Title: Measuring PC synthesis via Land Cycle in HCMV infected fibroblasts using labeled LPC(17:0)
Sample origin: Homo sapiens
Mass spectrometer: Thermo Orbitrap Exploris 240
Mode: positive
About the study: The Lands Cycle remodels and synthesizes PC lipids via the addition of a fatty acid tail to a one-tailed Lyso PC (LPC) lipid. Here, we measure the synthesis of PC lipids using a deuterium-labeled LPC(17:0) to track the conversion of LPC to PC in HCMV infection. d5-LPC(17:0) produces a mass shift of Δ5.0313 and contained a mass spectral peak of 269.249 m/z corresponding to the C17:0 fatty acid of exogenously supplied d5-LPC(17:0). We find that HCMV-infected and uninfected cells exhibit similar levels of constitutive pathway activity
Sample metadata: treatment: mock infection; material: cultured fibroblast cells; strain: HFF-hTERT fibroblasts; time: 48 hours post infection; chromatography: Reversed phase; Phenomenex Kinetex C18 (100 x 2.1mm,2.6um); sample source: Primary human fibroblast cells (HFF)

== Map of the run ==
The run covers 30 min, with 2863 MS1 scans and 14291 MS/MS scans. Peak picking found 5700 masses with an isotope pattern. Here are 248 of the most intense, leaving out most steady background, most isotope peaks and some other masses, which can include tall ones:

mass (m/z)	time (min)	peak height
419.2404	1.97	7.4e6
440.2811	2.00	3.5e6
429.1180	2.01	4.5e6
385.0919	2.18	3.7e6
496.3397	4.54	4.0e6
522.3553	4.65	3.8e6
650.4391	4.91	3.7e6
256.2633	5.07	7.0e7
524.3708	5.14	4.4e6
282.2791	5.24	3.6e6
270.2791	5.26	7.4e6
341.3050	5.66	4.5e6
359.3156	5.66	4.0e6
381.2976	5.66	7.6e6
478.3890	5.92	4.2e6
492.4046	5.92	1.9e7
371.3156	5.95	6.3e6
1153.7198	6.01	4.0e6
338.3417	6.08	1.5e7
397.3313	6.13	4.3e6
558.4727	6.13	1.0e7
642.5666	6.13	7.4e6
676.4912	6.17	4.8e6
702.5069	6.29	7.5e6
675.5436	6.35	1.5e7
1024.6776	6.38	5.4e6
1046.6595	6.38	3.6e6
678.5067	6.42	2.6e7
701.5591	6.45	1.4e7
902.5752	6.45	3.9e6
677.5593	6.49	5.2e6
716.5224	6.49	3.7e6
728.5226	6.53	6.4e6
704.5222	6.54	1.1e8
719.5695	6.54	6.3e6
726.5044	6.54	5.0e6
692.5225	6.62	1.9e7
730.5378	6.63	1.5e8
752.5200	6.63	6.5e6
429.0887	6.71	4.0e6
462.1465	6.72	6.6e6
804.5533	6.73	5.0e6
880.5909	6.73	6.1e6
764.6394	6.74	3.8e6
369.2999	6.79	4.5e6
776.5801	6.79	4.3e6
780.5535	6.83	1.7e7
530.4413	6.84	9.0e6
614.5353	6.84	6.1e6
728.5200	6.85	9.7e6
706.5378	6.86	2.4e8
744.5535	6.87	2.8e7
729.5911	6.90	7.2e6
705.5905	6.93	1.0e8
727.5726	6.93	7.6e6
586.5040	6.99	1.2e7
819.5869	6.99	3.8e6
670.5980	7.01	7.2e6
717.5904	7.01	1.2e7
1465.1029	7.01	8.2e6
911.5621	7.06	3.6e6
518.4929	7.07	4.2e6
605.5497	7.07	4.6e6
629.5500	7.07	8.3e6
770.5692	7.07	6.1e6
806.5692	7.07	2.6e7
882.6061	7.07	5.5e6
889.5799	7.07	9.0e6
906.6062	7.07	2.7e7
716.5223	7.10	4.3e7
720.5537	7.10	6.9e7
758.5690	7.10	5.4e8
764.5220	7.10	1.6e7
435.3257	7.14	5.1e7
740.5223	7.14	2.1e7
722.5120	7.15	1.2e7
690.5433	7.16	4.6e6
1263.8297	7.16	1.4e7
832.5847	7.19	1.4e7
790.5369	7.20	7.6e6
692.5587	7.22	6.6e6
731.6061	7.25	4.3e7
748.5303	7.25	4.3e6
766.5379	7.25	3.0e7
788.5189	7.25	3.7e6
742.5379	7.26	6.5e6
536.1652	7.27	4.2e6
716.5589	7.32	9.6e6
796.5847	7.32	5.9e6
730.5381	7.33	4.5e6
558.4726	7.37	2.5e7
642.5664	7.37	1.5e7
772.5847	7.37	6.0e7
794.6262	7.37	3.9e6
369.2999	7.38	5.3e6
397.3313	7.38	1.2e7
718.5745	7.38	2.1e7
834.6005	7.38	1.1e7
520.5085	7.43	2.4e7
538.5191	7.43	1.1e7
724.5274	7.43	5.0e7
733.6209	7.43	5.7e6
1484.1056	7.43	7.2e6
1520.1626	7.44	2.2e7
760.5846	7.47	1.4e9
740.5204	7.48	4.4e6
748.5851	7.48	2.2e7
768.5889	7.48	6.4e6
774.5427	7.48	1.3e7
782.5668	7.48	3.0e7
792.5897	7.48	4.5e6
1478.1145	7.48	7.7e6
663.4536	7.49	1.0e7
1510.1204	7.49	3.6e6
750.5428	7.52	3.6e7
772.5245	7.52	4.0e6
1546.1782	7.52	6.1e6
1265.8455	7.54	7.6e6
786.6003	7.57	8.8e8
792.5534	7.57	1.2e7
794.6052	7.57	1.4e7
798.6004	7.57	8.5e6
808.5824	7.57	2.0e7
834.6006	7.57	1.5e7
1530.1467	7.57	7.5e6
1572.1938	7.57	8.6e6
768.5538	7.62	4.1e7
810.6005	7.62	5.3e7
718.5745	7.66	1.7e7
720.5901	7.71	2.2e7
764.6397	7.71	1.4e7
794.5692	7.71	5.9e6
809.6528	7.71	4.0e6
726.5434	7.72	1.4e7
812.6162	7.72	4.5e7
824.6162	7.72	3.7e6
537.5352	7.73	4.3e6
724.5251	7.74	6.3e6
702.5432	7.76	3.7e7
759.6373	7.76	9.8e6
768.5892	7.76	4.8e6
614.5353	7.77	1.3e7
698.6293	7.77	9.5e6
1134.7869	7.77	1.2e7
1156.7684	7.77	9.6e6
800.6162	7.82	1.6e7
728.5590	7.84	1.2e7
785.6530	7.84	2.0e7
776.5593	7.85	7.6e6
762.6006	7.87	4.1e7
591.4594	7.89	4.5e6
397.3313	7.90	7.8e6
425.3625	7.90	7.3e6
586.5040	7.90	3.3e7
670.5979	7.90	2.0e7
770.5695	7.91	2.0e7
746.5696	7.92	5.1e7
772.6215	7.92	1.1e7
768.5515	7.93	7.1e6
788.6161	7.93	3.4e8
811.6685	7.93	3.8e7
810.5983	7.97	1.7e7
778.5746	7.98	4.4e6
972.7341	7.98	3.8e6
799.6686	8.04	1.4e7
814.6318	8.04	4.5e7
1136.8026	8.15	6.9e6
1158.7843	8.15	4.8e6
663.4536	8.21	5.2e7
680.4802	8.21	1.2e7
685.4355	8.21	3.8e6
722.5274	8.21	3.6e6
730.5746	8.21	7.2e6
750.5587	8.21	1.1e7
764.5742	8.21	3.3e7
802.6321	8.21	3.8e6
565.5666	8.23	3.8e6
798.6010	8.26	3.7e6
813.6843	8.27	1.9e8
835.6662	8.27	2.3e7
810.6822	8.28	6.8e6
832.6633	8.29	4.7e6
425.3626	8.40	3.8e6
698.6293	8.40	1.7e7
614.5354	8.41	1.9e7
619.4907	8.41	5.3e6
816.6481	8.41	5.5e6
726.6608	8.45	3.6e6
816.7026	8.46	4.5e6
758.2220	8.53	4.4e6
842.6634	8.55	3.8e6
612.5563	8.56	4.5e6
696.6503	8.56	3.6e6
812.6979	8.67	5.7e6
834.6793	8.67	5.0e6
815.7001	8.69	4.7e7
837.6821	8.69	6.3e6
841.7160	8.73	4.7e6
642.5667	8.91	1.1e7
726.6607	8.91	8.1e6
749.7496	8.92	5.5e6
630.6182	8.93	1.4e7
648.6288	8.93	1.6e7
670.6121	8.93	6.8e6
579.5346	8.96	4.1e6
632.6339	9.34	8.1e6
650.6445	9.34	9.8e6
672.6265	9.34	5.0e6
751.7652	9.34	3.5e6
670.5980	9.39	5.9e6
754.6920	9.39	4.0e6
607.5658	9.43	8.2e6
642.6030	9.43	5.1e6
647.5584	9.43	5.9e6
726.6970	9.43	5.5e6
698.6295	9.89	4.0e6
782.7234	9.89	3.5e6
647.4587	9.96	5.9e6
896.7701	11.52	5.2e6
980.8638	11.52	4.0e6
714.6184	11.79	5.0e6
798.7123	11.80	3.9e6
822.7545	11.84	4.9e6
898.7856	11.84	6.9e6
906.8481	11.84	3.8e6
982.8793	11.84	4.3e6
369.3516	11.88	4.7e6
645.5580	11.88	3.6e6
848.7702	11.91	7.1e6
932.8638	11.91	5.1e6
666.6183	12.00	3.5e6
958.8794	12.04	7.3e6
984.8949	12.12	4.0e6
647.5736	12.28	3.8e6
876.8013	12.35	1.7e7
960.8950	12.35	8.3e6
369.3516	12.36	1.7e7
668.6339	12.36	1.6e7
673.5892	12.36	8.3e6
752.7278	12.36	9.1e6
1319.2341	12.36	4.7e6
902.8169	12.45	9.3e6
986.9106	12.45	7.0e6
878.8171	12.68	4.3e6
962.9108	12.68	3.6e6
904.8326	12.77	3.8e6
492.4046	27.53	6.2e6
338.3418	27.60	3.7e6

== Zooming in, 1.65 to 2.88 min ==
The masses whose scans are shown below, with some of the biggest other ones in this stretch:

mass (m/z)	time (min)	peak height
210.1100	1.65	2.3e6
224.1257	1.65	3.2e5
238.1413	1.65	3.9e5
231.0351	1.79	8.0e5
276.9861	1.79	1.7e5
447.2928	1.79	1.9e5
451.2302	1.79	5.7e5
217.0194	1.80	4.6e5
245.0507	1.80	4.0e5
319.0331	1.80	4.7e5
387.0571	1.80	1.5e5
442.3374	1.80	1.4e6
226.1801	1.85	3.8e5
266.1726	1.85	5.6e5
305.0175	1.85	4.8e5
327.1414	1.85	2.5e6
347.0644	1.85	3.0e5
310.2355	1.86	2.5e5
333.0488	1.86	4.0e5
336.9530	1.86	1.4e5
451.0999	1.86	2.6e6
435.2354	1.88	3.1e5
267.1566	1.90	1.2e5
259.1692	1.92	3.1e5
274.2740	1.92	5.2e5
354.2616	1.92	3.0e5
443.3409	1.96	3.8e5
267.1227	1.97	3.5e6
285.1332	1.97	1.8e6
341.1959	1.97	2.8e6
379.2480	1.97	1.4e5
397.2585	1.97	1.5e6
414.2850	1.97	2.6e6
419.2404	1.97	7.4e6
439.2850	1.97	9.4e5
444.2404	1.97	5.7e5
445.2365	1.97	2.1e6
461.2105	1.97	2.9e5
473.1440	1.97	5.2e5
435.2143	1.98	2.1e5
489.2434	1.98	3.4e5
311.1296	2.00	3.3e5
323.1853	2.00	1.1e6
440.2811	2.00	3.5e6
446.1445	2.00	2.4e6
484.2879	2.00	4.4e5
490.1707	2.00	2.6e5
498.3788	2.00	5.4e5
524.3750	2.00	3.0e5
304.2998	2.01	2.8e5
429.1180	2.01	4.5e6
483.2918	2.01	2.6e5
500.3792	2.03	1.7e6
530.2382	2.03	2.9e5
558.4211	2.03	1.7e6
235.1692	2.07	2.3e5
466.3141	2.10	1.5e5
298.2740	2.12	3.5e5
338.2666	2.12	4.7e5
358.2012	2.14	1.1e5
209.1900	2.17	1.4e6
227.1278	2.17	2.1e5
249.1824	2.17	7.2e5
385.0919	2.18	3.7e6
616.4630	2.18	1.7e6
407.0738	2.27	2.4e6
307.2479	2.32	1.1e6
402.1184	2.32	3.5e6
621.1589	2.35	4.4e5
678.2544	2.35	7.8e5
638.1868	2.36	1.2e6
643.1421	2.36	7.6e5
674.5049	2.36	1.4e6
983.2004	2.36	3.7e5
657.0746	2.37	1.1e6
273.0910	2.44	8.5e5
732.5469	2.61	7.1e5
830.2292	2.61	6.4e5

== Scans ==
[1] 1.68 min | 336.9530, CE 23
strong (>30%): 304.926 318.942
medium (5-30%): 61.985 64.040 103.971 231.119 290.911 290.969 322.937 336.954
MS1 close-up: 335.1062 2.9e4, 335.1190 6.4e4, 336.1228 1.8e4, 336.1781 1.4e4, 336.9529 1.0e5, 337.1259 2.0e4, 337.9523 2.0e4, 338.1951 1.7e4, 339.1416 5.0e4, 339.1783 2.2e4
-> Likely inorganic or metal-containing ion.

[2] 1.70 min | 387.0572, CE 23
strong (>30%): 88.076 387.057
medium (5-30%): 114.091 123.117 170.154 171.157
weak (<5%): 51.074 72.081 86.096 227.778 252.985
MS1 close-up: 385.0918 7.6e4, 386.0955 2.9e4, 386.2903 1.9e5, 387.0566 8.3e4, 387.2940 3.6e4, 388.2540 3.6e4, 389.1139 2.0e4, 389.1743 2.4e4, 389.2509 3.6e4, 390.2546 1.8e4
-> No confident formula. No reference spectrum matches.

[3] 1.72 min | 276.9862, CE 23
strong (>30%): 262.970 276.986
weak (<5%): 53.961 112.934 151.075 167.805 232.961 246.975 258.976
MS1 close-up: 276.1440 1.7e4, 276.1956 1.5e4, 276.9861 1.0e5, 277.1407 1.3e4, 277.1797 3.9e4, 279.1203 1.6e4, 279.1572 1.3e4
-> Likely inorganic or metal-containing ion.

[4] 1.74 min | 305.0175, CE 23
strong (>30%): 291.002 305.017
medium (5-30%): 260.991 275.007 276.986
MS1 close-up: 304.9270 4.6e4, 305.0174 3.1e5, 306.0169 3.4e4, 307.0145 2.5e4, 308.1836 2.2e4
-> Likely metal adduct ion.

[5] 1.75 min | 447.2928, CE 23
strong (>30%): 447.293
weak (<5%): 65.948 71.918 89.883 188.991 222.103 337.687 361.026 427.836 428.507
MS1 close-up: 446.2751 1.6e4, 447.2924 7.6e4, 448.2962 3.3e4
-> Composition C21H44NaO8+; not identified further. This ion alone may not settle the call.

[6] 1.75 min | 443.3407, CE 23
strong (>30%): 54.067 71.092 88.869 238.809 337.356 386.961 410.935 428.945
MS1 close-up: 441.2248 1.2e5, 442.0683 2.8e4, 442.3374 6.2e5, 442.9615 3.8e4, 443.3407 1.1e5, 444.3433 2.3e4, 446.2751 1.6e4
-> Best ion formula, uncertain: C21H48NO8+. The selected precursor is its M+1 isotope peak.

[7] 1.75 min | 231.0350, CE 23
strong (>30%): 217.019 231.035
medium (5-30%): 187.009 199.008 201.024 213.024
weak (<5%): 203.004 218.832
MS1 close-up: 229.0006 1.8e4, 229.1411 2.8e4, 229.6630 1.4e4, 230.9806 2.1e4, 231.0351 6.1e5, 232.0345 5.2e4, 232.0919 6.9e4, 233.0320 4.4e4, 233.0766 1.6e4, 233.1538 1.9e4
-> Likely metal adduct ion.

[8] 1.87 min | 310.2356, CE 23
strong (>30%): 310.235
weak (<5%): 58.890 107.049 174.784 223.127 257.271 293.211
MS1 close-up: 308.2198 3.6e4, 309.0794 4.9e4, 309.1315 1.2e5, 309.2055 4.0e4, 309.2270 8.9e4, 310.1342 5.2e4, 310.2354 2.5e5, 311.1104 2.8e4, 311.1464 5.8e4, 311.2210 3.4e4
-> Best ion formula, uncertain: C16H33NNaO3+. This ion alone may not settle the call.

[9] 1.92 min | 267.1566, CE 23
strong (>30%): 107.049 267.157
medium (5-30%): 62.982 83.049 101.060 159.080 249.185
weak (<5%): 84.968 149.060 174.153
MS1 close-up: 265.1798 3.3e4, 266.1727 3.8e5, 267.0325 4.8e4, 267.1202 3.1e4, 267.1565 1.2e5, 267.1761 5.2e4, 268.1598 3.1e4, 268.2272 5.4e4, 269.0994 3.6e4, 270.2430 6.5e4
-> No confident formula. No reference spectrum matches. The spectrum may be mixed.

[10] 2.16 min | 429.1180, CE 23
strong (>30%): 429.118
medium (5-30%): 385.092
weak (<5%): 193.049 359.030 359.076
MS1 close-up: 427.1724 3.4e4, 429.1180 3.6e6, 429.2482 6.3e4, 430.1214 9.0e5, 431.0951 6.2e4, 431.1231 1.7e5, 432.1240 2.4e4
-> Likely siloxane background ion. A better scan would help confirm this.

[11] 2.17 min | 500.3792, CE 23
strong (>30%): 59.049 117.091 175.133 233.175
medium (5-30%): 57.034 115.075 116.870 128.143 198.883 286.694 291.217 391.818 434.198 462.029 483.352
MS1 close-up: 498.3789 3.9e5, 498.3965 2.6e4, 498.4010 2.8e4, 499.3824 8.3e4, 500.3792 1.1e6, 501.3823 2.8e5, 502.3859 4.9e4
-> Tentatively PPG (8), CC(O)COC(C)COC(C)COC(C)COC(C)COC(C)COC(C)COC(C)CO (C24H50O9, [M+NH4]+).
Peak assignments:
57.034 C3H5O+
59.049 C3H7O+
115.075 C6H11O2+
117.091 C6H13O2+
175.133 C9H19O3+
233.175 C12H25O4+
483.352 C24H51O9+
Candidates for C24H50O9 [M+NH4]+, with the chance of each:
PPG (8), CC(O)COC(C)COC(C)COC(C)COC(C)COC(C)COC(C)COC(C)CO (70%)
CC(O)COC(C)COC(C)COC(C)COCC(C)OCC(C)OCC(C)OCC(C)O (6%)
something else (24%)

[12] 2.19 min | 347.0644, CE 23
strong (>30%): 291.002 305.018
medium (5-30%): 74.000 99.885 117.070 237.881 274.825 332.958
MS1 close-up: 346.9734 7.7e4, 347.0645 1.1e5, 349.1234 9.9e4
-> Mass differences fit C3H6 to 305.018, C4H8 to 291.002. No confident formula. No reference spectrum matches.

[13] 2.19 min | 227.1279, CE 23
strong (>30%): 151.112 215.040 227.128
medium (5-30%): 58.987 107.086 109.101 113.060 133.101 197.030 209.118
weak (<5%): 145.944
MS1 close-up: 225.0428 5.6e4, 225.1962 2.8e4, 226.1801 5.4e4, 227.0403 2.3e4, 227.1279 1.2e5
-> Ion C12H19O4+, likely [M+H]+ of C12H18O4; structure open.
Peak assignments:
107.086 C8H11+
109.101 C8H13+
113.060 C6H9O2+
133.101 C10H13+
151.112 C10H15O+
227.128 C12H19O4+ precursor
Candidates for C12H18O4 [M+H]+, with the chance of each:
CC1(OCC(=O)O)CC2C(CC1=O)C2(C)C (12%)
something else (88%)

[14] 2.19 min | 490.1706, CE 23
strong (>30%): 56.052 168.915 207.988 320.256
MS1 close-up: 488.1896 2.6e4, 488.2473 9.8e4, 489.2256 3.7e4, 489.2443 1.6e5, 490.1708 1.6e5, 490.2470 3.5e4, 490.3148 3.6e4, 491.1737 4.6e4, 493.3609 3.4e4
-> Best ion formula, uncertain: C24H28NO10+. This ion alone may not settle the call.

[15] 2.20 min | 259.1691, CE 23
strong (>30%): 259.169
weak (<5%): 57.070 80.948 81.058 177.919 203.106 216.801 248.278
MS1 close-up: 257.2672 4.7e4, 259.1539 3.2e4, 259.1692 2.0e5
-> Best ion formula, uncertain: C17H23O2+.
Peak assignments:
57.070 C4H9+
203.106 C13H15O2+
259.169 C17H23O2+ precursor

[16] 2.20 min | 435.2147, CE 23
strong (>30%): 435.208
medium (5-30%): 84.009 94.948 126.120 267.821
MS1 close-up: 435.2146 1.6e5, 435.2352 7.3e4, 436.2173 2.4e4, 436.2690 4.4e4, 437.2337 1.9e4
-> Best ion formula, uncertain: C22H36KO6+. This ion alone may not settle the call.

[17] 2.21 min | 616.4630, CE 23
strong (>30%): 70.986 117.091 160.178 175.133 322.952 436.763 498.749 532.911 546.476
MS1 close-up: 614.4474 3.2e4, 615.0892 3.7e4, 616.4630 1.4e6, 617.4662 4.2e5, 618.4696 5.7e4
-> Composition C30H66NO11+; not identified further. A better scan would help confirm this. Much of the strong signal is not assigned to this ion.

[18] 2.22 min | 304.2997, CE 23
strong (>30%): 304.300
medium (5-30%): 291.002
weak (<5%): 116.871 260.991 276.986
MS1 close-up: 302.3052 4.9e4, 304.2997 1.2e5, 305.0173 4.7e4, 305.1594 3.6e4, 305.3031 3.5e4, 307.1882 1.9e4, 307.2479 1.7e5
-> Best ion formula, uncertain: C21H38N+.

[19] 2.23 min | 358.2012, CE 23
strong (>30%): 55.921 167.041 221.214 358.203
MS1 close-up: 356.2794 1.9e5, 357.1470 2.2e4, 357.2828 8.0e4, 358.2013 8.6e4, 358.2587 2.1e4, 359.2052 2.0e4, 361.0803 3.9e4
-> Best ion formula, uncertain: C21H28NO4+.

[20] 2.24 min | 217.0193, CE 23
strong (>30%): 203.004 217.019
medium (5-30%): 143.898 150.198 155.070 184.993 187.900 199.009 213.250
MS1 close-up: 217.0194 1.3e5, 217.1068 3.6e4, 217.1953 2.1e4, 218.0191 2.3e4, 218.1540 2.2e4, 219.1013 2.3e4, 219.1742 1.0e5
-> Mass differences fit H2O to 199.009, CH4O to 184.993. No confident formula. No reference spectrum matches.

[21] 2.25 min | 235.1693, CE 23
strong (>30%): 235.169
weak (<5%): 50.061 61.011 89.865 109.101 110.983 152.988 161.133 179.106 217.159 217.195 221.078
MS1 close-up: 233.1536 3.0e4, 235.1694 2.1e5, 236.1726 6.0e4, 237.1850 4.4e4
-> Best ion formula, uncertain: C15H23O2+.

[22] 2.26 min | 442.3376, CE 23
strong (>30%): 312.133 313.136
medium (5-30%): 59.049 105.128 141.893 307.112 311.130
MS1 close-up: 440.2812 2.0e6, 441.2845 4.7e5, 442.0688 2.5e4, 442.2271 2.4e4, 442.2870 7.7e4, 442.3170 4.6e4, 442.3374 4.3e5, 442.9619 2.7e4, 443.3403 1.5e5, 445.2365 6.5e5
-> Best ion formula, uncertain: C21H48NO8+. Much of the strong signal is not assigned to this ion.

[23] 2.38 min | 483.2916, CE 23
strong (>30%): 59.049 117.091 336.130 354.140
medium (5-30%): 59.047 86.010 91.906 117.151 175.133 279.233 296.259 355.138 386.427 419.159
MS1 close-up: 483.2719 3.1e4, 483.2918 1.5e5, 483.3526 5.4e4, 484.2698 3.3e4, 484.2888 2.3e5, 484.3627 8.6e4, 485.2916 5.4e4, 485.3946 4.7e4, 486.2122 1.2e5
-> No confident formula. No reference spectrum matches.

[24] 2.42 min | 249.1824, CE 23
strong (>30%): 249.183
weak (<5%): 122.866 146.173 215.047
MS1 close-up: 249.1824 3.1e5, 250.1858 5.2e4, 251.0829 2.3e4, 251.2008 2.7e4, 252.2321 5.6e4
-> Best ion formula, uncertain: C14H26NaO2+. May be an in-source fragment.

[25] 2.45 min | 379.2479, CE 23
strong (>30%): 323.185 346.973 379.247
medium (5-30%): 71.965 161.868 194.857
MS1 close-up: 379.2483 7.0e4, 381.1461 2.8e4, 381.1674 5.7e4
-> Best ion formula, uncertain: C22H35O5+. This ion alone may not settle the call.

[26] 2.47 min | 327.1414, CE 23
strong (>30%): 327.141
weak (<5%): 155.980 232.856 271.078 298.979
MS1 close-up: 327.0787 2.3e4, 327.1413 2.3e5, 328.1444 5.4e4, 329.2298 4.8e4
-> Best ion formula, uncertain: C14H24NaO7+. A better scan would help confirm this.

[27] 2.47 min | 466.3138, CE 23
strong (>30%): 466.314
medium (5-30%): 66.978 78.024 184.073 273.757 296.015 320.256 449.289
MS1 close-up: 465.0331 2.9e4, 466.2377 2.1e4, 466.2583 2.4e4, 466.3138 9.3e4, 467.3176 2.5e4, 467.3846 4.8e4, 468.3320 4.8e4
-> Best ion formula, uncertain: C24H45NNaO6+.
Peak assignments:
66.978 CNaO2+
320.256 C18H35NNaO2+
466.314 C24H45NNaO6+ precursor

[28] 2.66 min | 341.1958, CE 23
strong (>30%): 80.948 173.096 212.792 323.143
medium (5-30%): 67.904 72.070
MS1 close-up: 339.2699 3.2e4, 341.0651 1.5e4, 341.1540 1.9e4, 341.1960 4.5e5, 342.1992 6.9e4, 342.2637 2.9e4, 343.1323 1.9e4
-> Best ion formula, uncertain: C18H29O6+. This ion alone may not settle the call. Much of the strong signal is not assigned to this ion.

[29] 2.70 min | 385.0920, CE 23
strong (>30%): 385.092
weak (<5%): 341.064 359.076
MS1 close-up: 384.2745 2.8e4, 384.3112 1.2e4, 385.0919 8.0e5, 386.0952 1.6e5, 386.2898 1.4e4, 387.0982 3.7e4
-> Tentatively O=C1OCCOC(=O)c2ccc(cc2)C(=O)OCCOC(=O)c2ccc1cc2 (C20H16O8, [M+H]+).
Peak assignments:
341.064 C18H13O7+
359.076 C18H15O8+
385.092 C20H17O8+ precursor
Candidates for C20H16O8 [M+H]+, with the chance of each:
O=C1OCCOC(=O)c2ccc(cc2)C(=O)OCCOC(=O)c2ccc1cc2 (62%)
O=C1OCCOC(=O)c2cccc(c2)C(=O)OCCOC(=O)c2cccc1c2 (5%)
something else (33%)

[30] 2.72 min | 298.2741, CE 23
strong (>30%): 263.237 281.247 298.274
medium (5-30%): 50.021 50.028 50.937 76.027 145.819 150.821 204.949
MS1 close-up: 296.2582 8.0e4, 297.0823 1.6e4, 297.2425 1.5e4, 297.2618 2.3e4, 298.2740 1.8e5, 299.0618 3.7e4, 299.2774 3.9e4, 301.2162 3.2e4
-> Composition C18H36NO2+; not identified further.

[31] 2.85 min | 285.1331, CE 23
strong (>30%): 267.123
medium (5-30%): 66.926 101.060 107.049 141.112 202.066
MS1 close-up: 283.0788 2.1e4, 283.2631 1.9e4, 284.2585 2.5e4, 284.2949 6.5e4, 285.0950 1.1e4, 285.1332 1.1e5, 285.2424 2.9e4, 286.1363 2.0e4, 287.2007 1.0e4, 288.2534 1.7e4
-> Ion C14H21O6+, likely [M+H]+ of C14H20O6; structure open.
Peak assignments:
101.060 C5H9O2+
107.049 C7H7O+
267.123 C14H19O5+
Candidates for C14H20O6 [M+H]+, with the chance of each:
O=C(CCc1ccc(O)cc1)OCC(CO)(CO)CO (in silico) (21%)
something else (79%)

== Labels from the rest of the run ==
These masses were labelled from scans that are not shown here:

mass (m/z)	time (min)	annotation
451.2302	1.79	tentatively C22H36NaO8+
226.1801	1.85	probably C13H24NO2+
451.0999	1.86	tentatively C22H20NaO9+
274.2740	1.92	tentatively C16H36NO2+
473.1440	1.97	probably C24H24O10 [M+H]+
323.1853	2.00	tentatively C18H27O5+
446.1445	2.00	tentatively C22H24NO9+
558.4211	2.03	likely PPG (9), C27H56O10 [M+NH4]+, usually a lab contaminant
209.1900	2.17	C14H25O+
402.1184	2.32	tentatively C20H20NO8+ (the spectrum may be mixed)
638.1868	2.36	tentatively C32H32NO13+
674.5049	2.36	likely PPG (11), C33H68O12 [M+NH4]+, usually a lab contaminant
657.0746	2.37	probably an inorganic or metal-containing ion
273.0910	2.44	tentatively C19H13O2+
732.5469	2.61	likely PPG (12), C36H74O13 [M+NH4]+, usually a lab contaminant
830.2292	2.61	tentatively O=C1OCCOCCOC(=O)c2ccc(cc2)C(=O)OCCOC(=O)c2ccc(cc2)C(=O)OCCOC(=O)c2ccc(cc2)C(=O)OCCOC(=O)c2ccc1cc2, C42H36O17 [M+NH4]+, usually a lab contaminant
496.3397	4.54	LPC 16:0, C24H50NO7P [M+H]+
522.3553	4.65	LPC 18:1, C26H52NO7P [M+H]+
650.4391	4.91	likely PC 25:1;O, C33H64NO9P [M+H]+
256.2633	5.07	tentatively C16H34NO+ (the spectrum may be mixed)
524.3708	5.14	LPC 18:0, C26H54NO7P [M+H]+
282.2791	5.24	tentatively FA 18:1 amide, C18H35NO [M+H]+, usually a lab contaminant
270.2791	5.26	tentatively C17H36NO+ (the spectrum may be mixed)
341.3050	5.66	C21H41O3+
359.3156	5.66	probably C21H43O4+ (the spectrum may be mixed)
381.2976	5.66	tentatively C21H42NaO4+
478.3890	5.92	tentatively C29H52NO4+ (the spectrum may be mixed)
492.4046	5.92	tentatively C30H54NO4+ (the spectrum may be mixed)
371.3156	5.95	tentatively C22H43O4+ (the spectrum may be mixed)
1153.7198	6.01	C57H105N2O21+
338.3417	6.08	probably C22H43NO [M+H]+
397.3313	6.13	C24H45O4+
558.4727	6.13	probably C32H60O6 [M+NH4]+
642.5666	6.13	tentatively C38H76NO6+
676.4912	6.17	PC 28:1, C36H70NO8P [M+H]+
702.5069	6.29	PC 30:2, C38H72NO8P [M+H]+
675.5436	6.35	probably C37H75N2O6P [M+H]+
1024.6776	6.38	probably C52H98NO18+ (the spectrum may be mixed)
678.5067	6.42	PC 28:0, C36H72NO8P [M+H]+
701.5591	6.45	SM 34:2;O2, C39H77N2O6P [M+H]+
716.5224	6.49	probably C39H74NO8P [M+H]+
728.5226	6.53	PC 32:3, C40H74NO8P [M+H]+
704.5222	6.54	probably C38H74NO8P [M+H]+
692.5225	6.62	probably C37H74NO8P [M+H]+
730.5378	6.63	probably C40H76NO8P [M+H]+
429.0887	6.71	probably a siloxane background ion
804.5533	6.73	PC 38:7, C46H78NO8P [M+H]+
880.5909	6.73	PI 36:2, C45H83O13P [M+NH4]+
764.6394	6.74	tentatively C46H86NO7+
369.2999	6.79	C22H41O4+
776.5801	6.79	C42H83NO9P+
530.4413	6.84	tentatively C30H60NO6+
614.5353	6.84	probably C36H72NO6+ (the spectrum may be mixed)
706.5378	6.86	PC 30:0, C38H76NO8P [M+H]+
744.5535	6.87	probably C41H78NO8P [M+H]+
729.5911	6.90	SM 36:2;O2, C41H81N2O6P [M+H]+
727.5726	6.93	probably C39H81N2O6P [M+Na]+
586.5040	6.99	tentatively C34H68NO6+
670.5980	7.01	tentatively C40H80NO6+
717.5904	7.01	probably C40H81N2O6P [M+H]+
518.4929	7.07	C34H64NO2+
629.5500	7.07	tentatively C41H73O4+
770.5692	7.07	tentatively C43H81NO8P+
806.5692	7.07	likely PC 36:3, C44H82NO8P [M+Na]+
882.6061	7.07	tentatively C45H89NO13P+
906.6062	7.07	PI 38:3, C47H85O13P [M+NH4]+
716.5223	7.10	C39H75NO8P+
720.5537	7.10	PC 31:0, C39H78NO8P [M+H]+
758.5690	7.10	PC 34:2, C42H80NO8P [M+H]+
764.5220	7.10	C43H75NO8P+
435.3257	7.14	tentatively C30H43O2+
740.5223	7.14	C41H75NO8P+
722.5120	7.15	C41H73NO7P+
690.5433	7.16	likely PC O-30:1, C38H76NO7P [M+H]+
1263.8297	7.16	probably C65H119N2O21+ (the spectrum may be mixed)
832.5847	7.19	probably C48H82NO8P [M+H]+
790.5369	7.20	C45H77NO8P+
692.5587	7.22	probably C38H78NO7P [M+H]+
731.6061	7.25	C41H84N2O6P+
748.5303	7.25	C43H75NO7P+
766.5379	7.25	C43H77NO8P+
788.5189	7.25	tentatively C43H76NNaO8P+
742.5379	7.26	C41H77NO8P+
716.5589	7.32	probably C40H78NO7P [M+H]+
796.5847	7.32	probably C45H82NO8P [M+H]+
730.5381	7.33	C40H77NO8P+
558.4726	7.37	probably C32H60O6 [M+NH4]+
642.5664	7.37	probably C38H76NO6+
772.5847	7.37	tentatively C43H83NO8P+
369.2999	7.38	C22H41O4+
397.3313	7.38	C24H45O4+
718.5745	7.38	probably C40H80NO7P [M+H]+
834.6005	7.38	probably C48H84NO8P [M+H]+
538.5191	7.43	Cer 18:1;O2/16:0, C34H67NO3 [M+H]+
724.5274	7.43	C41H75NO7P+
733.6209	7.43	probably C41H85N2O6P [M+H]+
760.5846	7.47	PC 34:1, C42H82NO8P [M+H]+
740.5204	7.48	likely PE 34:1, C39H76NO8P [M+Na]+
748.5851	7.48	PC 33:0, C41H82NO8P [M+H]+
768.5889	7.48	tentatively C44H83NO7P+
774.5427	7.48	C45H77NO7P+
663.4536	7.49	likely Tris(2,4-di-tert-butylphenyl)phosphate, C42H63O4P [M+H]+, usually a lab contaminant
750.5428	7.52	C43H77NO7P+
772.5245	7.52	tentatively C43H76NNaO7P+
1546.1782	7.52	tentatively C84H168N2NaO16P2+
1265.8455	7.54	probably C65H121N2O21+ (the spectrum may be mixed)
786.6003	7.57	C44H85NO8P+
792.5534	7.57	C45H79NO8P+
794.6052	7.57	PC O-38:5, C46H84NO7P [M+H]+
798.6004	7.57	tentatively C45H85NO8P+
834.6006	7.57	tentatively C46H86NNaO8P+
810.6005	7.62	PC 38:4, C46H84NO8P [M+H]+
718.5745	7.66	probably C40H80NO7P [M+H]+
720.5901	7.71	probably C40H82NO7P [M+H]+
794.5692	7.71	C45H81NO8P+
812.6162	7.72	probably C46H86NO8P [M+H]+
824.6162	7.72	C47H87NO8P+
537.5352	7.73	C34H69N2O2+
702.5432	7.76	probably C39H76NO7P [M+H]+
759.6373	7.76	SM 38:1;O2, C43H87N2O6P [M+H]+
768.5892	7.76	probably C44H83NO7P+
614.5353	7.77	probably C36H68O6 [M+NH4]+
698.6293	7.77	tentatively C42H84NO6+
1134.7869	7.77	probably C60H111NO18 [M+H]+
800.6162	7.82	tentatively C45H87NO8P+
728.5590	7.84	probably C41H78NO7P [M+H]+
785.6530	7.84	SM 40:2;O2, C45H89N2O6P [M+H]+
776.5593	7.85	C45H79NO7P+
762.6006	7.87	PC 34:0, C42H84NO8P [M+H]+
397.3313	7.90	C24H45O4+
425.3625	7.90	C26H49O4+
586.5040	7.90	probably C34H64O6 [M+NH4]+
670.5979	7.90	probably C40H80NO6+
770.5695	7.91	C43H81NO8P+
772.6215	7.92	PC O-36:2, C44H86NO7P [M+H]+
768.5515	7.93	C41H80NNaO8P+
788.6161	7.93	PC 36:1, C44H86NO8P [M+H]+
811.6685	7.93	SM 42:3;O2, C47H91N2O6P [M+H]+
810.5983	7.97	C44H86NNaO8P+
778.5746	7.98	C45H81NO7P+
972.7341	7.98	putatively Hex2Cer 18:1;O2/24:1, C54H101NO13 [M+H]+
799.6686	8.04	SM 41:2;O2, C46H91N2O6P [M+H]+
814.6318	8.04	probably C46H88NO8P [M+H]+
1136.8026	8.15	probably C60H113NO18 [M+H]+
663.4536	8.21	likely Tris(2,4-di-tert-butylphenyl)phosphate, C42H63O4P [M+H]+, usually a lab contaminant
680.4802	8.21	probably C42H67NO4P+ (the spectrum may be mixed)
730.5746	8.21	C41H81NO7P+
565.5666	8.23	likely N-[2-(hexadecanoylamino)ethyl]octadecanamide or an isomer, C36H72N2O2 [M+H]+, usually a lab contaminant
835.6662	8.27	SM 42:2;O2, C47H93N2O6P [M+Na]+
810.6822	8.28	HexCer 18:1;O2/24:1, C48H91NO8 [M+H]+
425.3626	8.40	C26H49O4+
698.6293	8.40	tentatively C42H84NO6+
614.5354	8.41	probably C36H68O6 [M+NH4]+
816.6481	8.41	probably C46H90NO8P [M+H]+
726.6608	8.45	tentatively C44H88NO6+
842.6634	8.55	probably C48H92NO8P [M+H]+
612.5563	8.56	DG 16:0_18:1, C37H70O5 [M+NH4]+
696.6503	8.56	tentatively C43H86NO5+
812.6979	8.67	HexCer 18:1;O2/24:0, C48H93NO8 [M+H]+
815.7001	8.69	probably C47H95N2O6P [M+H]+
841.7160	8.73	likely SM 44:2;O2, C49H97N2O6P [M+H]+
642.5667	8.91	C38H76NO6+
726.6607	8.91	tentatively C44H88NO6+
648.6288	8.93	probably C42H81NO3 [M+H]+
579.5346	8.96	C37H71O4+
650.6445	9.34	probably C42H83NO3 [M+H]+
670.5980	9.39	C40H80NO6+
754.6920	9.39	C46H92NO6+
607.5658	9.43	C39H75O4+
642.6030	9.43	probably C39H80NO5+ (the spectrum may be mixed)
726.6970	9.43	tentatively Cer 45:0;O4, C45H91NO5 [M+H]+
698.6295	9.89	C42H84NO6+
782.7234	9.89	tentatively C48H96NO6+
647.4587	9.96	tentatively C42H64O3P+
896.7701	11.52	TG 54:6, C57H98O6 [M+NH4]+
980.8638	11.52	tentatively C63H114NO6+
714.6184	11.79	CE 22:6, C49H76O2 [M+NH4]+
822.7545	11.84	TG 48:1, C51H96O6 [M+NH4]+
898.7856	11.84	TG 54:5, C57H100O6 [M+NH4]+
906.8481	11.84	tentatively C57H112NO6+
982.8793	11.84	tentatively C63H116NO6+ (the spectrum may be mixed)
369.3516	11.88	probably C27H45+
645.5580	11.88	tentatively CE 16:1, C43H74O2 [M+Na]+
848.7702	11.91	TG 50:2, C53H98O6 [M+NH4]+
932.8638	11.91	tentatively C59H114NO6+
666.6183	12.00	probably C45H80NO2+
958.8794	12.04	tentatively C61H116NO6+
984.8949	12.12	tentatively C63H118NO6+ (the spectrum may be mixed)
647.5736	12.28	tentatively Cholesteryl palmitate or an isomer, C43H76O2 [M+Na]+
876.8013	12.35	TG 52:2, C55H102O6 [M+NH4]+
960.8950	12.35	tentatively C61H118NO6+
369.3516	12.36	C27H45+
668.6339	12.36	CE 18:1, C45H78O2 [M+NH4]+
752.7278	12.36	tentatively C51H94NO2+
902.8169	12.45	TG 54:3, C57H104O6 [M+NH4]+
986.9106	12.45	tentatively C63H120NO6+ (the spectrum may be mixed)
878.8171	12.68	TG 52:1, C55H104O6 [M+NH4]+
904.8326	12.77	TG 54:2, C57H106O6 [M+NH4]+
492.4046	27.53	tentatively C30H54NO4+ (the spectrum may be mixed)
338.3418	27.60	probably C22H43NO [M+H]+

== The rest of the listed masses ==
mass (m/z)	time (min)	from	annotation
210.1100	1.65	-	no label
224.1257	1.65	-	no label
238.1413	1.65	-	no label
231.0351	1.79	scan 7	probably a metal adduct ion
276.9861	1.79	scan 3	probably an inorganic or metal-containing ion
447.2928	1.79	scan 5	probably C21H44NaO8+
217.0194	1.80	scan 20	no label
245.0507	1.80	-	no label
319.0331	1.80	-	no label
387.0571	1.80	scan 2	no label
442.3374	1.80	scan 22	tentatively C21H48NO8+ (the spectrum may be mixed)
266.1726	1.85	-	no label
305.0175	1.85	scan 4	probably a metal adduct ion
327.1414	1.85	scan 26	tentatively C14H24NaO7+
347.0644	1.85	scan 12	no label
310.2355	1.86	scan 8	tentatively C16H33NNaO3+
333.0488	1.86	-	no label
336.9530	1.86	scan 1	probably an inorganic or metal-containing ion
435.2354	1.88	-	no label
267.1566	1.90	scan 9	no label
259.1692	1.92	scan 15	tentatively C17H23O2+
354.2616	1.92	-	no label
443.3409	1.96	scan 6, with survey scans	probably an isotope peak of 442.3374
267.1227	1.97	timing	probably [M+H-H2O]+ of the molecule that gives 285.1332 (C14H20O6)
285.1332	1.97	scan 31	probably C14H20O6 [M+H]+
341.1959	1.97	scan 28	tentatively C18H29O6+ (the spectrum may be mixed)
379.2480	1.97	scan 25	tentatively C22H35O5+
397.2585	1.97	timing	probably [M+H]+ of the molecule that gives 435.2143 (tentatively C22H36O6)
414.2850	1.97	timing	probably [M+NH4]+ of the molecule that gives 435.2143 (tentatively C22H36O6)
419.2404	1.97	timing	probably [M+Na]+ of the molecule that gives 435.2143 (tentatively C22H36O6)
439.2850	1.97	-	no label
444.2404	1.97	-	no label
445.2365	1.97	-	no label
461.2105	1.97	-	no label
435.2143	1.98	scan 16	tentatively C22H36KO6+, which with 397.2585, 419.2404 and 414.2850 fits [M+K]+ of C22H36O6
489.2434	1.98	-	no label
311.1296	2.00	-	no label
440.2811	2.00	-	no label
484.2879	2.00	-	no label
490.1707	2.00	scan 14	tentatively C24H28NO10+
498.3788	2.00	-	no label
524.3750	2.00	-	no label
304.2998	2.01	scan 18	tentatively C21H38N+
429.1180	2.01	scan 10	probably a siloxane background ion
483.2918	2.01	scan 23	no label
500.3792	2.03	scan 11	tentatively PPG (8), C24H50O9 [M+NH4]+, usually a lab contaminant
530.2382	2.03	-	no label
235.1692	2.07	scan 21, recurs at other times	tentatively C15H23O2+ (perhaps background, or a peak's tail)
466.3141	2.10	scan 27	tentatively C24H45NNaO6+
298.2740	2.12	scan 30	probably C18H36NO2+
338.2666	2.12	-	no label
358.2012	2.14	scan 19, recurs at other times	tentatively C21H28NO4+ (perhaps background, or a peak's tail)
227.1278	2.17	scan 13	probably C12H18O4 [M+H]+
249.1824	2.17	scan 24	tentatively C14H26NaO2+
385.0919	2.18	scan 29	tentatively O=C1OCCOC(=O)c2ccc(cc2)C(=O)OCCOC(=O)c2ccc1cc2, C20H16O8 [M+H]+, usually a lab contaminant
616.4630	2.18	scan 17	probably C30H66NO11+ (the spectrum may be mixed)
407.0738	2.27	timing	probably [M+Na]+ of the molecule that gives 385.0919 (C20H16O8), usually a lab contaminant
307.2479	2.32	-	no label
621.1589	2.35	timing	probably [M+H]+ of the molecule that gives 638.1868 (tentatively C32H28O13)
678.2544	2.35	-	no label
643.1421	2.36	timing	probably [M+Na]+ of the molecule that gives 638.1868 (tentatively C32H28O13)
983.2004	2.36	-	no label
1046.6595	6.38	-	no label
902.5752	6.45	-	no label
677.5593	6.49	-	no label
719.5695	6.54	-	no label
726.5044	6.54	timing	probably [M+Na]+ of the molecule that gives 704.5222 (C38H74NO8P)
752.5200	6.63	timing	probably [M+Na]+ of the molecule that gives 730.5378 (C40H76NO8P)
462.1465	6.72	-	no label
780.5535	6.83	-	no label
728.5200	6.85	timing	probably [M+Na]+ of the molecule that gives 706.5378 (PC 30:0)
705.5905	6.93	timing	probably [M+H]+ of the molecule that gives 727.5726 (C39H81N2O6P)
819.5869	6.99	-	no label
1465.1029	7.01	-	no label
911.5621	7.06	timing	probably [M+Na]+ of the molecule that gives 906.6062 (PI 38:3)
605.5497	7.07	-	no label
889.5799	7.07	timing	probably [M+H]+ of the molecule that gives 906.6062 (PI 38:3)
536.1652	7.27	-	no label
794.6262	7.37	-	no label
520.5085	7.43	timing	probably [M+H-H2O]+ of the molecule that gives 538.5191 (Cer 18:1;O2/16:0)
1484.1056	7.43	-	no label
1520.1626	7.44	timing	probably [2M+H]+ of the molecule that gives 760.5846 (PC 34:1)
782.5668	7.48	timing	probably [M+Na]+ of the molecule that gives 760.5846 (PC 34:1)
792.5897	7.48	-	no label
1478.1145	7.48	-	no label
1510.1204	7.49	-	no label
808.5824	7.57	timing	probably [M+Na]+ of the molecule that gives 786.6003 (C44H84NO8P)
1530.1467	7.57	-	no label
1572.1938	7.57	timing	probably [2M+H]+ of the molecule that gives 786.6003 (C44H84NO8P)
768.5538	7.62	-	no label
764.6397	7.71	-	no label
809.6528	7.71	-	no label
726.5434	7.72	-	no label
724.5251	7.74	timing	probably [M+Na]+ of the molecule that gives 702.5432 (C39H76NO7P)
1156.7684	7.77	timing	probably [M+Na]+ of the molecule that gives 1134.7869 (C60H111NO18)
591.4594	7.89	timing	probably [M+Na]+ of the molecule that gives 586.5040 (C34H64O6)
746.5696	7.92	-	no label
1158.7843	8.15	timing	probably [M+Na]+ of the molecule that gives 1136.8026 (C60H113NO18)
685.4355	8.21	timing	probably [M+Na]+ of the molecule that gives 663.4536 (likely Tris(2,4-di-tert-butylphenyl)phosphate), usually a lab contaminant
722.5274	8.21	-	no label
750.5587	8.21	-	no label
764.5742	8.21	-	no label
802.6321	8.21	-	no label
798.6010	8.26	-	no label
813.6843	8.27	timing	probably [M+H]+ of the molecule that gives 835.6662 (SM 42:2;O2)
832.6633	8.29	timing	probably [M+Na]+ of the molecule that gives 810.6822 (HexCer 18:1;O2/24:1)
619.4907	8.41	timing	probably [M+Na]+ of the molecule that gives 614.5354 (C36H68O6)
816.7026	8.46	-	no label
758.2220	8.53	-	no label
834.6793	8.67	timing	probably [M+Na]+ of the molecule that gives 812.6979 (HexCer 18:1;O2/24:0)
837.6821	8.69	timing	probably [M+Na]+ of the molecule that gives 815.7001 (C47H95N2O6P)
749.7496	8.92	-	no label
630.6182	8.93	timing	probably [M+H-H2O]+ of the molecule that gives 648.6288 (C42H81NO3)
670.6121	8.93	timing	probably [M+Na]+ of the molecule that gives 648.6288 (C42H81NO3)
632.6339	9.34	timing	probably [M+H-H2O]+ of the molecule that gives 650.6445 (C42H83NO3)
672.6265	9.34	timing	probably [M+Na]+ of the molecule that gives 650.6445 (C42H83NO3)
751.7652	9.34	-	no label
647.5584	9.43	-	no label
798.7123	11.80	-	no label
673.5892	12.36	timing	probably [M+Na]+ of the molecule that gives 668.6339 (CE 18:1)
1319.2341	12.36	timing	probably [2M+NH4]+ of the molecule that gives 668.6339 (CE 18:1)
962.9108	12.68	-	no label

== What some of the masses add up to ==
- At 1.97 min, 2 masses probably come from one molecule, C14H20O6: 285.1332 [M+H]+ and 267.1227 [M+H-H2O]+.
- At 1.98 min, 4 masses probably come from one molecule, C22H36O6: 435.2143 [M+K]+, 397.2585 [M+H]+, 419.2404 [M+Na]+ and 414.2850 [M+NH4]+.
- At 2.18 min, 2 masses probably come from one molecule, tentatively O=C1OCCOC(=O)c2ccc(cc2)C(=O)OCCOC(=O)c2ccc1cc2 (C20H16O8), usually a lab contaminant: 385.0919 [M+H]+ and 407.0738 [M+Na]+.
- At 2.36 min, 3 masses probably come from one molecule, C32H28O13: 638.1868 [M+NH4]+, 621.1589 [M+H]+ and 643.1421 [M+Na]+.
- At 6.54 min, 2 masses probably come from one molecule, C38H74NO8P: 704.5222 [M+H]+ and 726.5044 [M+Na]+.
- At 6.63 min, 2 masses probably come from one molecule, C40H76NO8P: 730.5378 [M+H]+ and 752.5200 [M+Na]+.
- At 6.86 min, 2 masses probably come from one molecule, PC 30:0 (C38H76NO8P): 706.5378 [M+H]+ and 728.5200 [M+Na]+.
- At 6.93 min, 2 masses probably come from one molecule, C39H81N2O6P: 727.5726 [M+Na]+ and 705.5905 [M+H]+.
- At 7.07 min, 3 masses probably come from one molecule, PI 38:3 (C47H85O13P): 906.6062 [M+NH4]+, 889.5799 [M+H]+ and 911.5621 [M+Na]+.
- At 7.43 min, 2 masses probably come from one molecule, Cer 18:1;O2/16:0 (C34H67NO3): 538.5191 [M+H]+ and 520.5085 [M+H-H2O]+.
- At 7.47 min, 3 masses probably come from one molecule, PC 34:1 (C42H82NO8P): 760.5846 [M+H]+, 782.5668 [M+Na]+ and 1520.1626 [2M+H]+.
- At 7.57 min, 3 masses probably come from one molecule, C44H84NO8P: 786.6003 [M+H]+, 808.5824 [M+Na]+ and 1572.1938 [2M+H]+.
- At 7.76 min, 2 masses probably come from one molecule, C39H76NO7P: 702.5432 [M+H]+ and 724.5251 [M+Na]+.
- At 7.77 min, 2 masses probably come from one molecule, C60H111NO18: 1134.7869 [M+H]+ and 1156.7684 [M+Na]+.
- At 7.90 min, 2 masses probably come from one molecule, C34H64O6: 586.5040 [M+NH4]+ and 591.4594 [M+Na]+.
- At 8.15 min, 2 masses probably come from one molecule, C60H113NO18: 1136.8026 [M+H]+ and 1158.7843 [M+Na]+.
- At 8.21 min, 2 masses probably come from one molecule, likely Tris(2,4-di-tert-butylphenyl)phosphate (C42H63O4P), usually a lab contaminant: 663.4536 [M+H]+ and 685.4355 [M+Na]+.
- At 8.27 min, 2 masses probably come from one molecule, SM 42:2;O2 (C47H93N2O6P): 835.6662 [M+Na]+ and 813.6843 [M+H]+.
- At 8.28 min, 2 masses probably come from one molecule, HexCer 18:1;O2/24:1 (C48H91NO8): 810.6822 [M+H]+ and 832.6633 [M+Na]+.
- At 8.41 min, 2 masses probably come from one molecule, C36H68O6: 614.5354 [M+NH4]+ and 619.4907 [M+Na]+.
- At 8.67 min, 2 masses probably come from one molecule, HexCer 18:1;O2/24:0 (C48H93NO8): 812.6979 [M+H]+ and 834.6793 [M+Na]+.
- At 8.69 min, 2 masses probably come from one molecule, C47H95N2O6P: 815.7001 [M+H]+ and 837.6821 [M+Na]+.
- At 8.93 min, 3 masses probably come from one molecule, C42H81NO3: 648.6288 [M+H]+, 670.6121 [M+Na]+ and 630.6182 [M+H-H2O]+.
- At 9.34 min, 3 masses probably come from one molecule, C42H83NO3: 650.6445 [M+H]+, 672.6265 [M+Na]+ and 632.6339 [M+H-H2O]+.
- At 12.36 min, 3 masses probably come from one molecule, CE 18:1 (C45H78O2): 668.6339 [M+NH4]+, 673.5892 [M+Na]+ and 1319.2341 [2M+NH4]+.